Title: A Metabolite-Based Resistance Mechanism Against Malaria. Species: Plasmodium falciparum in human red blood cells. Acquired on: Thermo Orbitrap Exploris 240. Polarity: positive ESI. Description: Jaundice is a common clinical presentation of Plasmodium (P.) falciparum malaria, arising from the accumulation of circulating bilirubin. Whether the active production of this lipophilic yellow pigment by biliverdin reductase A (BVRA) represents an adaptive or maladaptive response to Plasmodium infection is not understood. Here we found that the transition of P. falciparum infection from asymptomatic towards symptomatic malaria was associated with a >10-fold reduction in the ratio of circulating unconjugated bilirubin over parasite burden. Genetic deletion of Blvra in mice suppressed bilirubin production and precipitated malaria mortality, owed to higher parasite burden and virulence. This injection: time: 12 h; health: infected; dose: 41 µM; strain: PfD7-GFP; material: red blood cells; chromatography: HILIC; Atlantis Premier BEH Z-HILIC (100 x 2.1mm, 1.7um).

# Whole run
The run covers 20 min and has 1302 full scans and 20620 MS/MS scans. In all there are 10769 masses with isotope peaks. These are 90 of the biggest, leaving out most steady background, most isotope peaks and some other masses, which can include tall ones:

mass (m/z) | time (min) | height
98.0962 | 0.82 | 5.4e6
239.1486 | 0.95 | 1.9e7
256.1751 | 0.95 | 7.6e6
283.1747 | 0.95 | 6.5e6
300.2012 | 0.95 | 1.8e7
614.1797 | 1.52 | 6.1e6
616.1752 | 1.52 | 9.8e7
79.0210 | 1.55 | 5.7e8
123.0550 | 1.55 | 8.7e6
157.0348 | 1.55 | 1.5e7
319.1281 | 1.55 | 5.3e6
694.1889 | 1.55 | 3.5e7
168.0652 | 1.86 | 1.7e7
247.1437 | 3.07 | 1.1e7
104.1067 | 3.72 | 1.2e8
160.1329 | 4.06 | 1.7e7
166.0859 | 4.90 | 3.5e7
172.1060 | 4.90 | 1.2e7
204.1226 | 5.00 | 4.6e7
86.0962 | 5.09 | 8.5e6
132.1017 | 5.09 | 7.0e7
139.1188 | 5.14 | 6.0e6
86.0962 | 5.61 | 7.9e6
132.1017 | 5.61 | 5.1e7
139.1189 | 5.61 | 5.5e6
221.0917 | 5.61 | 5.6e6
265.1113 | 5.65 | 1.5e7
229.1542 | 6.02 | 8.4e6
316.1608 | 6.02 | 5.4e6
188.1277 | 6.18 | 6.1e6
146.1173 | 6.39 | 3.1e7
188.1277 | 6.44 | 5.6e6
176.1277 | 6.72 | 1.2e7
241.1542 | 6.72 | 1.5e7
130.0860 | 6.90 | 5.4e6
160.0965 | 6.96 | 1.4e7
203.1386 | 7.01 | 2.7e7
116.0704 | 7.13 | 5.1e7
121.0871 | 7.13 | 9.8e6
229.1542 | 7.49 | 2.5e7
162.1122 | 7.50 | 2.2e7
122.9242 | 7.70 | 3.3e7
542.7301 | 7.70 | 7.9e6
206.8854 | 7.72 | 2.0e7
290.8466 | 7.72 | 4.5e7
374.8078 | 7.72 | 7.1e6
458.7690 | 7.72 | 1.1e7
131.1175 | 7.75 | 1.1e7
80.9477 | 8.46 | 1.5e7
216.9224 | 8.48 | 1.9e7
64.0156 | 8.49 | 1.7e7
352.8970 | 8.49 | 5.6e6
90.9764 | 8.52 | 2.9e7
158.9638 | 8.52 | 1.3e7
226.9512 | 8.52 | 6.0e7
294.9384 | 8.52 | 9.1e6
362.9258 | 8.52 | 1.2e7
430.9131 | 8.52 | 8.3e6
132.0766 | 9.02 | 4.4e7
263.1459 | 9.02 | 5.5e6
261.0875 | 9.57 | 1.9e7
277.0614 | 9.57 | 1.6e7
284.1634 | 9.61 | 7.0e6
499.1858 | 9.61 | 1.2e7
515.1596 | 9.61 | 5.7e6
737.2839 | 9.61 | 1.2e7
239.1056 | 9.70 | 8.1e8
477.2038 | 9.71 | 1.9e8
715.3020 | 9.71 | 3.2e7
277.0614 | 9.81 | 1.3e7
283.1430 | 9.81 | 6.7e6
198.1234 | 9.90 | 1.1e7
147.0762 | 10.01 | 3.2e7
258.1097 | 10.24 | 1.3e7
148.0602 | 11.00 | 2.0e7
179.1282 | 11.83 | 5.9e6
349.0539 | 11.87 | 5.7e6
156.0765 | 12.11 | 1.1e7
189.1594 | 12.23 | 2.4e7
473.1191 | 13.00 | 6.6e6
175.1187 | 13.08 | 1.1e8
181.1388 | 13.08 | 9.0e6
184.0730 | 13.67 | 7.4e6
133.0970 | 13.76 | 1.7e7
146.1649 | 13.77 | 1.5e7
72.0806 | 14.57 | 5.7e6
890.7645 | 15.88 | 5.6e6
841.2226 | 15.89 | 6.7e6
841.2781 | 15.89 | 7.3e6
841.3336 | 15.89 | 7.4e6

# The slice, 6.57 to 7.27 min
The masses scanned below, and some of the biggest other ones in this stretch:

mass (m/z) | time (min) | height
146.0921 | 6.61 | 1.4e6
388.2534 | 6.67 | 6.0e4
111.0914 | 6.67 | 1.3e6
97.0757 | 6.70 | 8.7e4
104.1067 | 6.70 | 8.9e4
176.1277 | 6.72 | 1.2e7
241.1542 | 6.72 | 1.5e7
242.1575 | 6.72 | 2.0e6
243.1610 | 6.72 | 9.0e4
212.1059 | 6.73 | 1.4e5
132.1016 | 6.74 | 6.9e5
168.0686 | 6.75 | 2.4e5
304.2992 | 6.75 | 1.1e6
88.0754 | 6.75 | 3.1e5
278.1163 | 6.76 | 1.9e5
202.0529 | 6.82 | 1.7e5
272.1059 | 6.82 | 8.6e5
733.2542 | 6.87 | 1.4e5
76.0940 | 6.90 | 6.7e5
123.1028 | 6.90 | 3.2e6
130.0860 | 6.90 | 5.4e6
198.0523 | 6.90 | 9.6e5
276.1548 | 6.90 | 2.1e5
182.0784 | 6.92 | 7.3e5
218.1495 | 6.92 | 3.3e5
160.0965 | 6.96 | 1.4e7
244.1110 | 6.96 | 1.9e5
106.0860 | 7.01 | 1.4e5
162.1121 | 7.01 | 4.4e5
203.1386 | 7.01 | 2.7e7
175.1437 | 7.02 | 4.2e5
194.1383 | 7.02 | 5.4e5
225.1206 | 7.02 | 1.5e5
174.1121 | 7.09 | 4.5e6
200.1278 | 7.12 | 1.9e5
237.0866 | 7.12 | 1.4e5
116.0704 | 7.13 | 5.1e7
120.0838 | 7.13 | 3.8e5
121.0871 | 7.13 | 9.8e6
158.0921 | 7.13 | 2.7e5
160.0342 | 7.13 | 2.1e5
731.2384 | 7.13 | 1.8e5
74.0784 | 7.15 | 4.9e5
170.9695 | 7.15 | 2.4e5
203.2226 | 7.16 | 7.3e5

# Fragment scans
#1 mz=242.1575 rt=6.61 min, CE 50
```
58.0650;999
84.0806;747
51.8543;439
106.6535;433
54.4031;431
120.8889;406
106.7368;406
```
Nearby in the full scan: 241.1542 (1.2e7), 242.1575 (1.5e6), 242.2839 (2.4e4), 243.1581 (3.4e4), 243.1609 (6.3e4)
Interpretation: Best ion formula, uncertain: C12H21N2O3+. What was isolated is the M+1 isotope of that ion.

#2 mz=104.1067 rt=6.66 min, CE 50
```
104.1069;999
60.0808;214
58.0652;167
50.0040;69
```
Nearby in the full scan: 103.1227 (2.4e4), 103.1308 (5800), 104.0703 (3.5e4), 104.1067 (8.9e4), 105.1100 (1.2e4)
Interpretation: Composition C5H14NO+; not identified further. Class: Organonitrogen compounds.
Annotated peaks: m/z 58.0652 C3H8N+ (C2H6O lost); m/z 60.0808 C3H10N+ (C2H4O lost); m/z 104.1069 C5H14NO+ (precursor)

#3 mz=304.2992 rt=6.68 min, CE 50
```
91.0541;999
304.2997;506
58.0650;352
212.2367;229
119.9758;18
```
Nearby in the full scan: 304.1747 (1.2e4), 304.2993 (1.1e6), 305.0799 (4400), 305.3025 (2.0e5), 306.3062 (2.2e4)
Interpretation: [M]+ of C21H38N: Benzododecinium, CCCCCCCCCCCC[N+](C)(C)Cc1ccccc1, or an isomer much like it. Class: Benzene and substituted derivatives.
Annotated peaks: m/z 58.0650 C3H8N+; m/z 91.0541 C7H7+; m/z 212.2367 C14H30N+ (C7H8 lost); m/z 304.2997 C21H38N+ (precursor)

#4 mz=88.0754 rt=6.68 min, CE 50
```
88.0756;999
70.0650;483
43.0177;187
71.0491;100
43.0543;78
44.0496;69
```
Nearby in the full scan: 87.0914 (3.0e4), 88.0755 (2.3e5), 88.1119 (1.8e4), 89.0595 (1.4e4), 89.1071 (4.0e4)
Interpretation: Composition C4H10NO+; not identified further.
Annotated peaks: m/z 43.0177 C2H3O+ (C2H7N lost); m/z 43.0543 C3H7+ (CH3NO lost); m/z 44.0496 C2H6N+ (C2H4O lost); m/z 70.0650 C4H8N+ (H2O lost); m/z 71.0491 C4H7O+ (NH3 lost); m/z 88.0756 C4H10NO+ (precursor)

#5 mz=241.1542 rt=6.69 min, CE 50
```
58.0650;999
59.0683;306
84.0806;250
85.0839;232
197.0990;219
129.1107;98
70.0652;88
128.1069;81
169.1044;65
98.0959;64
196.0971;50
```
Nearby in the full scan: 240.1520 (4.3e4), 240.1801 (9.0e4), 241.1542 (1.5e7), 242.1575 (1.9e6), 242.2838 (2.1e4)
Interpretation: Composition C12H21N2O3+; not identified further.
Structure candidates for C12H17NO3 [M+NH4]+, most likely first: Ethamivan, CCN(CC)C(=O)c1ccc(O)c(OC)c1, p=15%; other, p=85%
Annotated peaks: m/z 58.0650 C3H8N+; m/z 70.0652 C4H8N+; m/z 84.0806 C5H10N+; m/z 98.0959 C6H12N+; m/z 128.1069 C7H14NO+; m/z 196.0971 C10H14NO3+ (C2H7N lost)

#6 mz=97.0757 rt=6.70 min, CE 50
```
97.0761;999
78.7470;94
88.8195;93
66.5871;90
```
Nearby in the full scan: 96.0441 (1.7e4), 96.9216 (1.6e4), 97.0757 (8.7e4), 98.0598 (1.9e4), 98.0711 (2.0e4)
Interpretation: Composition C5H9N2+; not identified further. This scan alone may not settle the call.

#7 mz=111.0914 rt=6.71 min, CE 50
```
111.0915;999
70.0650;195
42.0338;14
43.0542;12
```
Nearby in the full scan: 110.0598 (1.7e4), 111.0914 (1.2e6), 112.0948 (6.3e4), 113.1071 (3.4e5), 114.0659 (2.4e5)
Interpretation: Composition C6H11N2+; not identified further.
Annotated peaks: m/z 42.0338 C2H4N+ (C4H7N lost); m/z 43.0542 C3H7+ (C3H4N2 lost); m/z 70.0650 C4H8N+ (C2H3N lost); m/z 111.0915 C6H11N2+ (precursor)

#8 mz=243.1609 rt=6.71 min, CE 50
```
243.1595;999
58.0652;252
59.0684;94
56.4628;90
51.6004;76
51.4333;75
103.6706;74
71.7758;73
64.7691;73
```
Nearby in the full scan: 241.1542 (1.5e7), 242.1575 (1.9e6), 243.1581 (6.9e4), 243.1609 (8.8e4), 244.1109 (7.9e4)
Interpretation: Best ion formula, uncertain: C12H21N2O3+. What was isolated is the M+2 isotope of that ion.

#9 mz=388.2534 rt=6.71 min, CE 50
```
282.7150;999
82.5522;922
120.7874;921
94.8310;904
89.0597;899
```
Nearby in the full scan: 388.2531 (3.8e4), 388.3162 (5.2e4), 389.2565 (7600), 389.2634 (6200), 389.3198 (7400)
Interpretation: Best ion formula, uncertain: C16H38NO9+. This scan alone may not settle the call. Some main peaks are unassigned, so the spectrum may be mixed. The spectrum may be mixed.

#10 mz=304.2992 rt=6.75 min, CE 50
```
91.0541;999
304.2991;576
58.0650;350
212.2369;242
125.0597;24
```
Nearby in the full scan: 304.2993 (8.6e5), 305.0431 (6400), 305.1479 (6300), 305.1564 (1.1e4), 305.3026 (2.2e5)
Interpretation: [M]+ of C21H38N: Benzododecinium, CCCCCCCCCCCC[N+](C)(C)Cc1ccccc1, or an isomer much like it. Class: Benzene and substituted derivatives.
Annotated peaks: m/z 58.0650 C3H8N+; m/z 91.0541 C7H7+; m/z 212.2369 C14H30N+ (C7H8 lost); m/z 304.2991 C21H38N+ (precursor)

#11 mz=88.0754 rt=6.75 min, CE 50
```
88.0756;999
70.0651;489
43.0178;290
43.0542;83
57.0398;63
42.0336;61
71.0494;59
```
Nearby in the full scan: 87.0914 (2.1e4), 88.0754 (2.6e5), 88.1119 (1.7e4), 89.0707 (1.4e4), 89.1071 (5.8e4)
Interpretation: Composition C4H10NO+; not identified further.
Annotated peaks: m/z 42.0336 C2H4N+ (C2H6O lost); m/z 43.0178 C2H3O+ (C2H7N lost); m/z 43.0542 C3H7+ (CH3NO lost); m/z 70.0651 C4H8N+ (H2O lost); m/z 71.0494 C4H7O+ (NH3 lost); m/z 88.0756 C4H10NO+ (precursor)

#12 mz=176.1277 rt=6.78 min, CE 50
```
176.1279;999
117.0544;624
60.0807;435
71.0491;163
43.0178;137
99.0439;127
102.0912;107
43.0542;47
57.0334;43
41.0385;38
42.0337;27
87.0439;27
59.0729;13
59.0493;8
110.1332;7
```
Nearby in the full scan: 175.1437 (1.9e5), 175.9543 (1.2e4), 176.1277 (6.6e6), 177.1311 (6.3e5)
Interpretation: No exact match. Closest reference: Carnitine, C[N+](C)(C)CC(O)CC(=O)[O-] ([M+H]+ 162.1125), shifted by +14.0157 (+CH2). Formula C8H17NO3, [M+H]+. Suggests one more CH2 (methylated form or homolog).
Annotated peaks: m/z 41.0385 C3H5+; m/z 43.0178 C2H3O+; m/z 43.0542 C3H7+; m/z 57.0334 C3H5O+; m/z 60.0807 C3H10N+; m/z 71.0491 C4H7O+; m/z 99.0439 C5H7O2+; m/z 102.0912 C5H12NO+ (C3H6O2 lost); m/z 117.0544 C5H9O3+ (C3H9N lost); m/z 176.1279 C8H18NO3+ (precursor)

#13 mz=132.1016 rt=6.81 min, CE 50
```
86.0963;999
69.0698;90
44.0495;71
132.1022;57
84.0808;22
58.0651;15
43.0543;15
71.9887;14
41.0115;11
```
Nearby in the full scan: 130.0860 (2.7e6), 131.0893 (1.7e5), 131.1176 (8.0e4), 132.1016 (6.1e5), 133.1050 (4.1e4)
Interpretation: Composition C6H14NO2+; not identified further. Class: Carboxylic acids and derivatives. May be an in-source fragment.
Annotated peaks: m/z 44.0495 C2H6N+ (C4H8O2 lost); m/z 69.0698 C5H9+ (CH5NO2 lost); m/z 86.0963 C5H12N+ (CH2O2 lost); m/z 132.1022 C6H14NO2+ (precursor)

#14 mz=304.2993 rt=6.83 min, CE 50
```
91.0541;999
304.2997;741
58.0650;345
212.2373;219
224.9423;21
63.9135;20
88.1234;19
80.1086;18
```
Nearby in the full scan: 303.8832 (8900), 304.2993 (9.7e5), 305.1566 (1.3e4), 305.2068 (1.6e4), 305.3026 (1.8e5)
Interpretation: Composition C21H38N+; not identified further. Class: Benzene and substituted derivatives.
Annotated peaks: m/z 58.0650 C3H8N+; m/z 91.0541 C7H7+; m/z 212.2373 C14H30N+ (C7H8 lost); m/z 304.2997 C21H38N+ (precursor)

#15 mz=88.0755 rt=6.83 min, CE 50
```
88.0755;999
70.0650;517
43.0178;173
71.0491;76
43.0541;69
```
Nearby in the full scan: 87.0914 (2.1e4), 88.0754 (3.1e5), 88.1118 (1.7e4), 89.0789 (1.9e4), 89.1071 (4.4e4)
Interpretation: Likely formula C4H9NO ([M+H]+, ion C4H10NO+).
Annotated peaks: m/z 43.0178 C2H3O+ (C2H7N lost); m/z 43.0541 C3H7+ (CH3NO lost); m/z 70.0650 C4H8N+ (H2O lost); m/z 71.0491 C4H7O+ (NH3 lost); m/z 88.0755 C4H10NO+ (precursor)

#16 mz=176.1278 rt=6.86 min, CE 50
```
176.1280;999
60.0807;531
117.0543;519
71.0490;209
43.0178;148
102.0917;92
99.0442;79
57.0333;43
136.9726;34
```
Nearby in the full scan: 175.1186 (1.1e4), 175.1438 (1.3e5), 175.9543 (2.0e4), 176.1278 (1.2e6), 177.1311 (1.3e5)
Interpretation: Composition C8H18NO3+; not identified further.
Annotated peaks: m/z 43.0178 C2H3O+; m/z 57.0333 C3H5O+; m/z 60.0807 C3H10N+; m/z 71.0490 C4H7O+; m/z 99.0442 C5H7O2+; m/z 102.0917 C5H12NO+ (C3H6O2 lost); m/z 117.0543 C5H9O3+ (C3H9N lost); m/z 176.1280 C8H18NO3+ (precursor)

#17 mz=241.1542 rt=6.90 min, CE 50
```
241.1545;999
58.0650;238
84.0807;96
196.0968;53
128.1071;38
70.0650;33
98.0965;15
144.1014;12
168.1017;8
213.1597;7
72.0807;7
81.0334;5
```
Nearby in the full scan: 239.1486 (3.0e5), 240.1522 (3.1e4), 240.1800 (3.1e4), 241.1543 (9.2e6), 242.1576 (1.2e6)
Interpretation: Composition C12H21N2O3+; not identified further.
Annotated peaks: m/z 58.0650 C3H8N+; m/z 70.0650 C4H8N+; m/z 84.0807 C5H10N+; m/z 98.0965 C6H12N+; m/z 128.1071 C7H14NO+; m/z 144.1014 C7H14NO2+ (C5H7NO lost); m/z 196.0968 C10H14NO3+ (C2H7N lost); m/z 241.1545 C12H21N2O3+ (precursor)

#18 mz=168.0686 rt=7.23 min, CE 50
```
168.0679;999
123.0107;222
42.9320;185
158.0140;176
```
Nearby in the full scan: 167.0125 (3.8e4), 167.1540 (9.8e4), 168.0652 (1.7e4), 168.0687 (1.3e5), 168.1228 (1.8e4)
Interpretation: Composition C5H14NO3S+; not identified further. This scan alone may not settle the call.

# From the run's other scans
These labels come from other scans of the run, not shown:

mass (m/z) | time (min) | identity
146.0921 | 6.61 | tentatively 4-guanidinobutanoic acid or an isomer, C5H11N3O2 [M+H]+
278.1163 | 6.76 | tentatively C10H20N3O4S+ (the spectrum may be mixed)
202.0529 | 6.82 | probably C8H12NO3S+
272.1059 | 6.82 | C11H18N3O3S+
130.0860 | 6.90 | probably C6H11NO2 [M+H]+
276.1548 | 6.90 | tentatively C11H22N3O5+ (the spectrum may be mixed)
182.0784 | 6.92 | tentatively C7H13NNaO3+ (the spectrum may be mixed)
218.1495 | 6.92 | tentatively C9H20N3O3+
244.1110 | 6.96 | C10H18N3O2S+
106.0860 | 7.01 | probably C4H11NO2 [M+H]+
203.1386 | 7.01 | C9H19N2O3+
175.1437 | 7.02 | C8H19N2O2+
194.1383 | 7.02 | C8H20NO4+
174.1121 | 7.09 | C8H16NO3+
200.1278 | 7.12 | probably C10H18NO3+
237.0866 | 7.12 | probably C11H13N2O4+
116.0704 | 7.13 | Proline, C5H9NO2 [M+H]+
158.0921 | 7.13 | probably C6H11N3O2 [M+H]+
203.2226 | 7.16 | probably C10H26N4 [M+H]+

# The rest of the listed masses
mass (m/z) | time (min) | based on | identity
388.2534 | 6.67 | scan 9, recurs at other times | tentatively C16H38NO9+ (the spectrum may be mixed) (perhaps background, or a peak's tail)
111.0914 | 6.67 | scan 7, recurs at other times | C6H11N2+ (perhaps background, or a peak's tail)
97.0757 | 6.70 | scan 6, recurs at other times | probably C5H9N2+ (perhaps background, or a peak's tail)
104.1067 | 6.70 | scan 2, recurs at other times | C5H14NO+ (perhaps background, or a peak's tail)
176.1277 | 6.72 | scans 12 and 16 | probably C8H17NO3 [M+H]+
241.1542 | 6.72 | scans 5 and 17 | C12H21N2O3+
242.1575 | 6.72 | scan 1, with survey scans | probably an isotope peak of 241.1542
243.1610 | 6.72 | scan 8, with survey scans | probably an isotope peak of 241.1542
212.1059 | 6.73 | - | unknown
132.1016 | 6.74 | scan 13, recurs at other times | C6H14NO2+ (perhaps background, or a peak's tail)
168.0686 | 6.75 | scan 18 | probably C5H14NO3S+
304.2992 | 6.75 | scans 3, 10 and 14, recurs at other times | Benzododecinium or an isomer, C21H38N [M]+, usually a lab contaminant (perhaps background, or a peak's tail)
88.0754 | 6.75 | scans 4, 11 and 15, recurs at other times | probably C4H9NO [M+H]+ (perhaps background, or a peak's tail)
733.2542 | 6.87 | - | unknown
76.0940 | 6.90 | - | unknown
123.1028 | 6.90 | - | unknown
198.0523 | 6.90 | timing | probably [M+K]+ of the molecule that gives 182.0784 (tentatively C7H13NO3)
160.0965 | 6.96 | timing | probably [M+H]+ of the molecule that gives 182.0784 (tentatively C7H13NO3)
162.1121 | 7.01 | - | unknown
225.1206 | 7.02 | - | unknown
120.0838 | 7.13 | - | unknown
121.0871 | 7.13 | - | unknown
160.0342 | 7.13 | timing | probably [M+2Na-H]+ of the molecule that gives 116.0704 (Proline)
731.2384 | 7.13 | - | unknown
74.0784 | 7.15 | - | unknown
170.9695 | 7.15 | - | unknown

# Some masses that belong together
- At 6.92 min, 3 masses probably come from one molecule, C7H13NO3: 182.0784 [M+Na]+, 160.0965 [M+H]+ and 198.0523 [M+K]+.
- At 7.13 min, 2 masses probably come from one molecule, Proline (C5H9NO2): 116.0704 [M+H]+ and 160.0342 [M+2Na-H]+.